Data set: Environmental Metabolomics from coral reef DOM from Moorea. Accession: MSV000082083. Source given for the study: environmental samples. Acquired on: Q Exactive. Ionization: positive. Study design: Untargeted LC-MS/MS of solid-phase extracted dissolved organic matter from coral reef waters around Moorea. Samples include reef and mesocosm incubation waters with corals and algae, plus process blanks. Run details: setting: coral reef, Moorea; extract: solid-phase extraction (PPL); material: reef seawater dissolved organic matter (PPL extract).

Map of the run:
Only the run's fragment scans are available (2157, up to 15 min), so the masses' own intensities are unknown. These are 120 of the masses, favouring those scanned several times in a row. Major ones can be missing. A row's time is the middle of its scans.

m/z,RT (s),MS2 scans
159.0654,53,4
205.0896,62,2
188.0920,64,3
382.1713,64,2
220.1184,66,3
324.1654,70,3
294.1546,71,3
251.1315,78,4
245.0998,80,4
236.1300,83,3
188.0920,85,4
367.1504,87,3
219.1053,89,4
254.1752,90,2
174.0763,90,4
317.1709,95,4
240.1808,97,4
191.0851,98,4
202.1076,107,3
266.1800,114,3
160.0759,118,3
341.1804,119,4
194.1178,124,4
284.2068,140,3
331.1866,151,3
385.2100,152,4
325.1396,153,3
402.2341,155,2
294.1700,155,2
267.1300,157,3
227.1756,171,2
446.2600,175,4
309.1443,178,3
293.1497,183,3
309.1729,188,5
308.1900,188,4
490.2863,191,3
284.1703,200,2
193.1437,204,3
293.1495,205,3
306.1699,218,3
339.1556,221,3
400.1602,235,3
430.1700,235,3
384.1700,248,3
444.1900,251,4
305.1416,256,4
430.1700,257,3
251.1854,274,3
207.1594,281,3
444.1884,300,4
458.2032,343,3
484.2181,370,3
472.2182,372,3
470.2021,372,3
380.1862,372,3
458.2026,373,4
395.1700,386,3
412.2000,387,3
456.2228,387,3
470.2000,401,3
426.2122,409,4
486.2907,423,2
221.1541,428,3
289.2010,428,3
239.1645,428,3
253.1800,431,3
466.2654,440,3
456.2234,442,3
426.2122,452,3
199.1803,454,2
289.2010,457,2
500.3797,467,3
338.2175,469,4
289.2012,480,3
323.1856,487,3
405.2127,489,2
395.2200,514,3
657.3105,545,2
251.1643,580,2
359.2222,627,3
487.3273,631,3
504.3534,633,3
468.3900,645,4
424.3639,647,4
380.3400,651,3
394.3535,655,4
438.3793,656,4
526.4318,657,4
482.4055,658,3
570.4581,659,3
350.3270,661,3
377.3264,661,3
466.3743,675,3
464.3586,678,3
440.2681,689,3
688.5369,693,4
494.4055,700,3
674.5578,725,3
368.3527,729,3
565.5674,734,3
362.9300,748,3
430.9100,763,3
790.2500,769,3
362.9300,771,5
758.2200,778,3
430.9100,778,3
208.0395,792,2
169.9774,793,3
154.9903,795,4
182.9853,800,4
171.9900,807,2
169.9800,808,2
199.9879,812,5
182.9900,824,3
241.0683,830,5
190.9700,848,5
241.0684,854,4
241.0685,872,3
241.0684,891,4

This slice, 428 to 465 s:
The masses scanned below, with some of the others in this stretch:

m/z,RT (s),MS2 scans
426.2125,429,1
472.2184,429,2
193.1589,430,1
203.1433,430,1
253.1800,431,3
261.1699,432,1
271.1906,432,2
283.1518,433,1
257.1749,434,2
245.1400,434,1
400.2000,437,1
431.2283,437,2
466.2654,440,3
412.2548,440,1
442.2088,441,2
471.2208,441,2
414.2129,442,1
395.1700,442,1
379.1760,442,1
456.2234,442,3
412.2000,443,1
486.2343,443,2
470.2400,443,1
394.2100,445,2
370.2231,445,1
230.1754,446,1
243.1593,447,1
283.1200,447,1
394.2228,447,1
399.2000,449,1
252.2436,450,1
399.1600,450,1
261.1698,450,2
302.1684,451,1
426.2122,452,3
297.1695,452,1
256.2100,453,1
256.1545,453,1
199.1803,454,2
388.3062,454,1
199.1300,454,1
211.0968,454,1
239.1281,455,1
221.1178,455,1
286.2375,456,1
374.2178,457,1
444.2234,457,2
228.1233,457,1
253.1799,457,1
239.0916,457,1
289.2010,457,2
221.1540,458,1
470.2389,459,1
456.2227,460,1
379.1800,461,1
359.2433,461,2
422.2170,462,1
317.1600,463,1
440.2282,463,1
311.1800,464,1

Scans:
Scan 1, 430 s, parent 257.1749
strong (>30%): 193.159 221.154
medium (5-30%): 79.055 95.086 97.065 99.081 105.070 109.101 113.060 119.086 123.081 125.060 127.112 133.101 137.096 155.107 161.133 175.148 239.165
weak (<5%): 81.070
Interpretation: The ion is C14H25O4+. Confidence 1.00.
Peak formulas, by exact mass:
79.055 C6H7+
81.070 C6H9+
95.086 C7H11+
97.065 C6H9O+
99.081 C6H11O+
105.070 C8H9+
109.101 C8H13+
113.060 C6H9O2+
119.086 C9H11+
123.081 C8H11O+
125.060 C7H9O2+
127.112 C8H15O+
133.101 C10H13+
137.096 C9H13O+
155.107 C9H15O2+
161.133 C12H17+
175.148 C13H19+
193.159 C13H21O+ (CH2O2 + H2O lost)
221.154 C14H21O2+ (2 H2O lost)
239.165 C14H23O3+ (H2O lost)

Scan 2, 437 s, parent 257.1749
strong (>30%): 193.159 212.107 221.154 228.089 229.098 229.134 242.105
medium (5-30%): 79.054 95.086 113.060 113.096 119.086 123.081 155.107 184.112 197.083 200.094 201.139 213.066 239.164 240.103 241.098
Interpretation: The ion is C14H25O4+. A better scan would help confirm this. Much of the strong signal is not assigned to this ion.

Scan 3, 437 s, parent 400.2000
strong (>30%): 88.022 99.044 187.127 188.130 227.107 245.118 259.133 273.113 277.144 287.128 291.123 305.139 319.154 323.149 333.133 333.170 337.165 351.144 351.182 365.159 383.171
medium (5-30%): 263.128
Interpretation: Small ions: 99.044 C5H7O2+.

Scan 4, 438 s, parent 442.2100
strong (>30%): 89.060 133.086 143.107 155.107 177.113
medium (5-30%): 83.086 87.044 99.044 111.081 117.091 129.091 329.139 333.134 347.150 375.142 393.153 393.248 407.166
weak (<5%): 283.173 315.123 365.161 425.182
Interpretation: Small ions: 155.107 C9H15O2+, 143.107 C8H15O2+, 133.086 C6H13O3+, 129.091 C7H13O2+, 117.091 C6H13O2+, 111.081 C7H11O+, 99.044 C5H7O2+, 89.060 C4H9O2+, 87.044 C4H7O2+, 83.086 C6H11+. Possible markers: 133.086 (polyethylene glycol unit), 89.060 (polyethylene glycol unit).

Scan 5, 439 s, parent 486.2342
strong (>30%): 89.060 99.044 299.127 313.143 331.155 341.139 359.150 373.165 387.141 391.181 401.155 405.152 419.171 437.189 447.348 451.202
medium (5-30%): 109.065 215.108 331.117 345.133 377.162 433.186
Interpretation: C23H36NO10+; most likely C23H32O10 as [M+NH4]+. No structure assigned.

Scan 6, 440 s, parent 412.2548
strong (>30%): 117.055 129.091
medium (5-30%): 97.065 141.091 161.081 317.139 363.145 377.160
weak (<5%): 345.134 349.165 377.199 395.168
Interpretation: C18H38NO9+; most likely C18H34O9 as [M+NH4]+. No structure assigned. Confidence 0.92.
Peak formulas, by exact mass:
97.065 C6H9O+
117.055 C5H9O3+
129.091 C7H13O2+
141.091 C8H13O2+
161.081 C7H13O4+
Candidates for C18H34O9 [M+NH4]+, with the chance of each:
C=CCOCCOCCOCCOCCOCCOCCOCC(=O)OC: 9%
COC(=O)COCCOCCOCCOCCOCCOC1CCCCO1: 3%
something else: 88%

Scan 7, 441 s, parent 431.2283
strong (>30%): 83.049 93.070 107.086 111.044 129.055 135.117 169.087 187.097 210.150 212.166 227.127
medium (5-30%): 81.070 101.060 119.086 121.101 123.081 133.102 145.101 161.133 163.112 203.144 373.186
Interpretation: C21H35O9+; most likely C21H34O9 as [M+H]+. No structure assigned. A better scan would help confirm this. Confidence 0.79.
Peak formulas, by exact mass:
81.070 C6H9+
83.049 C5H7O+
93.070 C7H9+
101.060 C5H9O2+
107.086 C8H11+
111.044 C6H7O2+
119.086 C9H11+
121.101 C9H13+
123.081 C8H11O+
129.055 C6H9O3+
133.102 C10H13+
135.117 C10H15+
145.101 C11H13+
161.133 C12H17+
163.112 C11H15O+
169.087 C9H13O3+
187.097 C9H15O4+
203.144 C14H19O+
373.186 C18H29O8+ (C3H6O lost)

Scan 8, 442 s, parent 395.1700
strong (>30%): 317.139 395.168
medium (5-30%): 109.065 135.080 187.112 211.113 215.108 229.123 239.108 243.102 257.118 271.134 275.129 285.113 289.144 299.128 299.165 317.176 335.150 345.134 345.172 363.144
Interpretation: C20H27O8+; most likely C20H26O8 as [M+H]+. No structure assigned. Confidence 0.96.
Peak formulas, by exact mass:
109.065 C7H9O+
135.080 C9H11O+
187.112 C13H15O+
211.113 C15H15O+
215.108 C14H15O2+
229.123 C15H17O2+
243.102 C15H15O3+
257.118 C16H17O3+
271.134 C17H19O3+
275.129 C16H19O4+
285.113 C17H17O4+
289.144 C17H21O4+
299.128 C18H19O4+
299.165 C19H23O3+ (CH4O5 lost)
317.139 C18H21O5+ (C2H6O3 lost)
317.176 C19H25O4+ (CH2O4 lost)
335.150 C18H23O6+ (C2H4O2 lost)
345.134 C19H21O6+
363.144 C19H23O7+ (CH4O lost)
395.168 C20H27O8+ (precursor)

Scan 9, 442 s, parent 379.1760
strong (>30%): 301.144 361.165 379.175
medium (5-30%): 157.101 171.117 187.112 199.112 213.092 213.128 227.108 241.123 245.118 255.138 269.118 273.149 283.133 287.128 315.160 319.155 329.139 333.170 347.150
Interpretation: The ion is C20H27O7+. Confidence 1.00.
Peak formulas, by exact mass:
157.101 C12H13+
171.117 C13H15+
187.112 C13H15O+
199.112 C14H15O+
213.128 C15H17O+
227.108 C15H15O2+
241.123 C16H17O2+
245.118 C15H17O3+
255.138 C17H19O2+
269.118 C17H17O3+
273.149 C17H21O3+
283.133 C18H19O3+
287.128 C17H19O4+ (C3H8O3 lost)
301.144 C18H21O4+ (C2H6O3 lost)
315.160 C19H23O4+ (CH2O2 + H2O lost)
319.155 C18H23O5+ (C2H4O2 lost)
329.139 C19H21O5+
333.170 C19H25O5+ (CH2O2 lost)
347.150 C19H23O6+ (CH4O lost)
361.165 C20H25O6+ (H2O lost)
379.175 C20H27O7+ (precursor)

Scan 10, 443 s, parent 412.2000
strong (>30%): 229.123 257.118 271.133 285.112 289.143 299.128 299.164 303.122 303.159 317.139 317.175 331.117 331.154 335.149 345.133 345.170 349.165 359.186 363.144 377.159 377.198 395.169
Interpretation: Unknown.

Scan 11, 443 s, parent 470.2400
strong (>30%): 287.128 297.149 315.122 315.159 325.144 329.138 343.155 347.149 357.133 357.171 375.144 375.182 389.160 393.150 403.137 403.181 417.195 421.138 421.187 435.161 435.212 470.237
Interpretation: C23H36NO9+; most likely C23H32O9 as [M+NH4]+. No structure assigned.

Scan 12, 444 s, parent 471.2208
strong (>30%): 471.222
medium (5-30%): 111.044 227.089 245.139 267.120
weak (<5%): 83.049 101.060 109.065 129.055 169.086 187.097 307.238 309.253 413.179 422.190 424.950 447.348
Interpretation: C21H36NaO10+; most likely C21H36O10 as [M+Na]+. No structure assigned. Confidence 0.95.
Peak formulas, by exact mass:
83.049 C5H7O+
101.060 C5H9O2+
109.065 C7H9O+
111.044 C6H7O2+
129.055 C6H9O3+
169.086 C9H13O3+
187.097 C9H15O4+
227.089 C9H16NaO5+
245.139 C12H21O5+
267.120 C12H20NaO5+
413.179 C18H30NaO9+ (C3H6O lost)
471.222 C21H36NaO10+ (precursor)

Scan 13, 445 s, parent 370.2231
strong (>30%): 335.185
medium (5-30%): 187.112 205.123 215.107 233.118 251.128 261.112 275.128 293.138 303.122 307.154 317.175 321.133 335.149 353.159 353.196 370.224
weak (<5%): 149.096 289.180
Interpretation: C19H32NO6+; most likely C19H28O6 as [M+NH4]+. No structure assigned. Confidence 0.98.
Peak formulas, by exact mass:
149.096 C10H13O+
187.112 C13H15O+
205.123 C13H17O2+
251.128 C14H19O4+
275.128 C16H19O4+
289.180 C18H25O3+
293.138 C16H21O5+
307.154 C17H23O5+
317.175 C19H25O4+ (2 H2O + NH3 lost)
335.185 C19H27O5+ (H2O + NH3 lost)
353.196 C19H29O6+ (NH3 lost)
370.224 C19H32NO6+ (precursor)

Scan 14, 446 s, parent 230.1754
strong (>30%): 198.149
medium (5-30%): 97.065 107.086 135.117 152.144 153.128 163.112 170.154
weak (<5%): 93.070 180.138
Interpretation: C12H24NO3+; most likely C12H23NO3 as [M+H]+. No structure assigned. Confidence 1.00.
Peak formulas, by exact mass:
93.070 C7H9+
97.065 C6H9O+
107.086 C8H11+
135.117 C10H15+
152.144 C10H18N+ (C2H6O3 lost)
153.128 C10H17O+ (C2H7NO2 lost)
163.112 C11H15O+
170.154 C10H20NO+ (C2H4O2 lost)
180.138 C11H18NO+
198.149 C11H20NO2+ (CH4O lost)

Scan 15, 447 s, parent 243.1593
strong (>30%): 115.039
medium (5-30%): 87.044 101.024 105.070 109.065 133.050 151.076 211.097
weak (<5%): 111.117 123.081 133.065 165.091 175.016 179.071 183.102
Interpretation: C13H23O4+; most likely C13H22O4 as [M+H]+. No structure assigned. Confidence 0.86.
Peak formulas, by exact mass:
87.044 C4H7O2+
101.024 C4H5O3+
105.070 C8H9+
109.065 C7H9O+
111.117 C8H15+
115.039 C5H7O3+
123.081 C8H11O+
133.050 C5H9O4+
133.065 C9H9O+
165.091 C10H13O2+
183.102 C10H15O3+ (C3H8O lost)

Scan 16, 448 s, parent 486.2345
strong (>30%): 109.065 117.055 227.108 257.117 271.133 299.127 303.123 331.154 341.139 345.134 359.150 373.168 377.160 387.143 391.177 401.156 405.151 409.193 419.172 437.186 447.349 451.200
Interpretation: C23H36NO10+; most likely C23H32O10 as [M+NH4]+. No structure assigned.

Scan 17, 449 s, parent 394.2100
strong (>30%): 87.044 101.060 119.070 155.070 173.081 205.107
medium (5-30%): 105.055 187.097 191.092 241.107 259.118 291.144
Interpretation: Small ions: 173.081 C8H13O4+, 155.070 C8H11O3+, 119.070 C5H11O3+, 105.055 C4H9O3+, 101.060 C5H9O2+, 87.044 C4H7O2+.

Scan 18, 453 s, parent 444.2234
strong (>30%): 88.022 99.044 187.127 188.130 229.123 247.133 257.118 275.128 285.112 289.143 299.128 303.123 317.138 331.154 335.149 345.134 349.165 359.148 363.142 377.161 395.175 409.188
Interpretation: C21H34NO9+; most likely C21H30O9 as [M+NH4]+. No structure assigned.

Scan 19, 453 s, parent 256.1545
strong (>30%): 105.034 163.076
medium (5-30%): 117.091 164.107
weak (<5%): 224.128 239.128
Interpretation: The ion is C13H22NO4+. Confidence 1.00.
Peak formulas, by exact mass:
105.034 C7H5O+
117.091 C6H13O2+
163.076 C10H11O2+
164.107 C10H14NO+ (C3H8O3 lost)
224.128 C12H18NO3+ (CH4O lost)
239.128 C13H19O4+ (NH3 lost)

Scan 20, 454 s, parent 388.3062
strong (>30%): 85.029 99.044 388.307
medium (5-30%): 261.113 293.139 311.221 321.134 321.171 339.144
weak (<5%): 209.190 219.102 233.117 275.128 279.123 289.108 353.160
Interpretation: The ion is C21H42NO5+. Confidence 1.00.
Peak formulas, by exact mass:
85.029 C4H5O2+
99.044 C5H7O2+
209.190 C14H25O+
311.221 C18H31O4+
388.307 C21H42NO5+ (precursor)

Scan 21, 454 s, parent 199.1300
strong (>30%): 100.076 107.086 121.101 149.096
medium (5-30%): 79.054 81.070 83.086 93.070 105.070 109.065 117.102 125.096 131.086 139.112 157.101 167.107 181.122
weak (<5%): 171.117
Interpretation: Small ions: 125.096 C8H13O+.

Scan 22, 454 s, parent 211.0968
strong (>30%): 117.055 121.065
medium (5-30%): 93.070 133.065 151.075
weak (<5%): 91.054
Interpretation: C11H15O4+; most likely C11H14O4 as [M+H]+. No structure assigned. Confidence 0.99. Class: Phenol ethers.
Peak formulas, by exact mass:
91.054 C7H7+
93.070 C7H9+
117.055 C5H9O3+ (C6H6O lost)
121.065 C8H9O+ (C3H6O3 lost)
133.065 C9H9O+ (C2H6O3 lost)
151.075 C9H11O2+ (C2H4O2 lost)

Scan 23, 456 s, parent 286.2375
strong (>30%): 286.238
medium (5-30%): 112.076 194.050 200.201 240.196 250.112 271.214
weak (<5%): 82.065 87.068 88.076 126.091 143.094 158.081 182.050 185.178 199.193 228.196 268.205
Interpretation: Ion formula probably C16H32NO3+. A better scan would help confirm this. Confidence 0.71.
Peak formulas, by exact mass:
82.065 C5H8N+
88.076 C4H10NO+
112.076 C6H10NO+
126.091 C7H12NO+
158.081 C7H12NO3+
200.201 C12H26NO+ (C4H6O2 lost)
228.196 C13H26NO2+ (C3H6O lost)
240.196 C14H26NO2+ (C2H6O lost)
286.238 C16H32NO3+ (precursor)

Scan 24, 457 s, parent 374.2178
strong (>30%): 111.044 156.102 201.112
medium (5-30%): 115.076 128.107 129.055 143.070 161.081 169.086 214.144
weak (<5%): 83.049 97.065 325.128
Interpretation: Ion formula probably C18H32NO7+. Confidence 0.84.
Peak formulas, by exact mass:
83.049 C5H7O+
97.065 C6H9O+
111.044 C6H7O2+
115.076 C6H11O2+
128.107 C7H14NO+
129.055 C6H9O3+
143.070 C7H11O3+
156.102 C8H14NO2+
161.081 C7H13O4+
169.086 C9H13O3+
201.112 C10H17O4+
214.144 C11H20NO3+

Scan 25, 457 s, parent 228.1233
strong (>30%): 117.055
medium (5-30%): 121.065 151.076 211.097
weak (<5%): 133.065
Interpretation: Appears at about the same time as scan 22, and the two masses fit one molecule, C11H14O4, as [M+H]+ there and [M+NH4]+ here. That would make the ion C11H18NO4+.
Peak formulas, by exact mass:
117.055 C5H9O3+
121.065 C8H9O+
133.065 C9H9O+
151.076 C9H11O2+ (C2H7NO2 lost)
211.097 C11H15O4+ (NH3 lost)

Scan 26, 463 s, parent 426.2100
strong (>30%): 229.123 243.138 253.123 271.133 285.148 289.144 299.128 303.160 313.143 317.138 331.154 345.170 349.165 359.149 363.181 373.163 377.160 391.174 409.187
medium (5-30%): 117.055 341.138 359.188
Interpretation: Ion formula probably C19H33NNaO8+. Another ion of the same compound would help confirm this. Confidence 0.52.
Peak formulas, by exact mass:
117.055 C5H9O3+
229.123 C15H17O2+
243.138 C16H19O2+
253.123 C17H17O2+
271.133 C17H19O3+
285.148 C18H21O3+
289.144 C17H21O4+
299.128 C18H19O4+
303.160 C18H23O4+
317.138 C18H21O5+
331.154 C19H23O5+
349.165 C19H25O6+

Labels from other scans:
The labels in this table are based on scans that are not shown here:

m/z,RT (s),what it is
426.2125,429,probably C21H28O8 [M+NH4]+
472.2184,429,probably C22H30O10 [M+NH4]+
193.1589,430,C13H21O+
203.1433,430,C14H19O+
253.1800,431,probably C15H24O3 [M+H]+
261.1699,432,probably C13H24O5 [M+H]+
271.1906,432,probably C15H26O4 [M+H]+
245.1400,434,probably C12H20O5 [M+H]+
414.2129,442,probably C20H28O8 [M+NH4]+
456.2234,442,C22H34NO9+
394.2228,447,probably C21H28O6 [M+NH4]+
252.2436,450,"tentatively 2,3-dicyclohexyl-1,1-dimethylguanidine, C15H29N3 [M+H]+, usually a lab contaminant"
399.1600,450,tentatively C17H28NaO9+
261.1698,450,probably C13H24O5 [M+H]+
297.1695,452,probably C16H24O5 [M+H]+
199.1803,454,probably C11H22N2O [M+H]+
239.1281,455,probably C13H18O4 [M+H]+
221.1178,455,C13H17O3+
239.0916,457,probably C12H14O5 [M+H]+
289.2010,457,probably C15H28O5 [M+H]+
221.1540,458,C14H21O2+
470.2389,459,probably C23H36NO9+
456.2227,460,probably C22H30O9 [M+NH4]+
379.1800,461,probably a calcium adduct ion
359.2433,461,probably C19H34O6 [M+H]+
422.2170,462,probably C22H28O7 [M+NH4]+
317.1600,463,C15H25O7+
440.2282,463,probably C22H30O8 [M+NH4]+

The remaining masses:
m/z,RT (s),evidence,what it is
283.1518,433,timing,probably [M+Na]+ of the molecule that gives 261.1699 (C13H24O5)
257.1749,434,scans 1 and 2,C14H25O4+
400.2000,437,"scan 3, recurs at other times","unlabelled (perhaps background, or a peak's tail)"
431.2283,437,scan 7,probably C21H34O9 [M+H]+
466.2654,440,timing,probably [M+NH4]+ of the molecule that gives 471.2208 (C21H36O10)
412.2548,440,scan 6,probably C18H34O9 [M+NH4]+
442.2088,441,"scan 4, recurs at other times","unlabelled (perhaps background, or a peak's tail)"
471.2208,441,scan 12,probably C21H36O10 [M+Na]+
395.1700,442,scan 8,probably C20H26O8 [M+H]+
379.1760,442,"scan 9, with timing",probably [M+H-H2O]+ of the molecule that gives 414.2129 (C20H28O8)
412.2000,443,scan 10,unlabelled
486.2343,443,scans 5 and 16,probably C23H32O10 [M+NH4]+
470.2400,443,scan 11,probably C23H32O9 [M+NH4]+
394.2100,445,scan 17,unlabelled
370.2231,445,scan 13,probably C19H28O6 [M+NH4]+
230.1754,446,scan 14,probably C12H23NO3 [M+H]+
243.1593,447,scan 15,probably C13H22O4 [M+H]+
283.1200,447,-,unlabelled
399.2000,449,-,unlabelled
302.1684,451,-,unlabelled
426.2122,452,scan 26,tentatively C19H33NNaO8+
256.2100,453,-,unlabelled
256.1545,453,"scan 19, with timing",probably [M+NH4]+ of the molecule that gives 239.1281 (C13H18O4)
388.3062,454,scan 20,C21H42NO5+
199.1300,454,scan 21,unlabelled
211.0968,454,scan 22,probably C11H14O4 [M+H]+
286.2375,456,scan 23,tentatively C16H32NO3+
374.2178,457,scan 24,tentatively C18H32NO7+
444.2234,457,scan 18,probably C21H30O9 [M+NH4]+
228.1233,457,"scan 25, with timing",probably [M+NH4]+ of the molecule that gives 211.0968 (C11H14O4)
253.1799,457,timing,probably [M+H-2H2O]+ of the molecule that gives 289.2010 (C15H28O5)
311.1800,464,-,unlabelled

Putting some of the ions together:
- At 432 s, 2 masses probably come from one molecule, C13H24O5: 261.1699 [M+H]+ and 283.1518 [M+Na]+.
- At 441 s, 2 masses probably come from one molecule, C21H36O10: 471.2208 [M+Na]+ and 466.2654 [M+NH4]+.
- At 442 s, 2 masses probably come from one molecule, C20H28O8: 414.2129 [M+NH4]+ and 379.1760 [M+H-H2O]+.
- At 454 s, 2 masses probably come from one molecule, C11H14O4: 211.0968 [M+H]+ and 228.1233 [M+NH4]+.
- At 455 s, 2 masses probably come from one molecule, C13H18O4: 239.1281 [M+H]+ and 256.1545 [M+NH4]+.
- At 457 s, 2 masses probably come from one molecule, C15H28O5: 289.2010 [M+H]+ and 253.1799 [M+H-2H2O]+.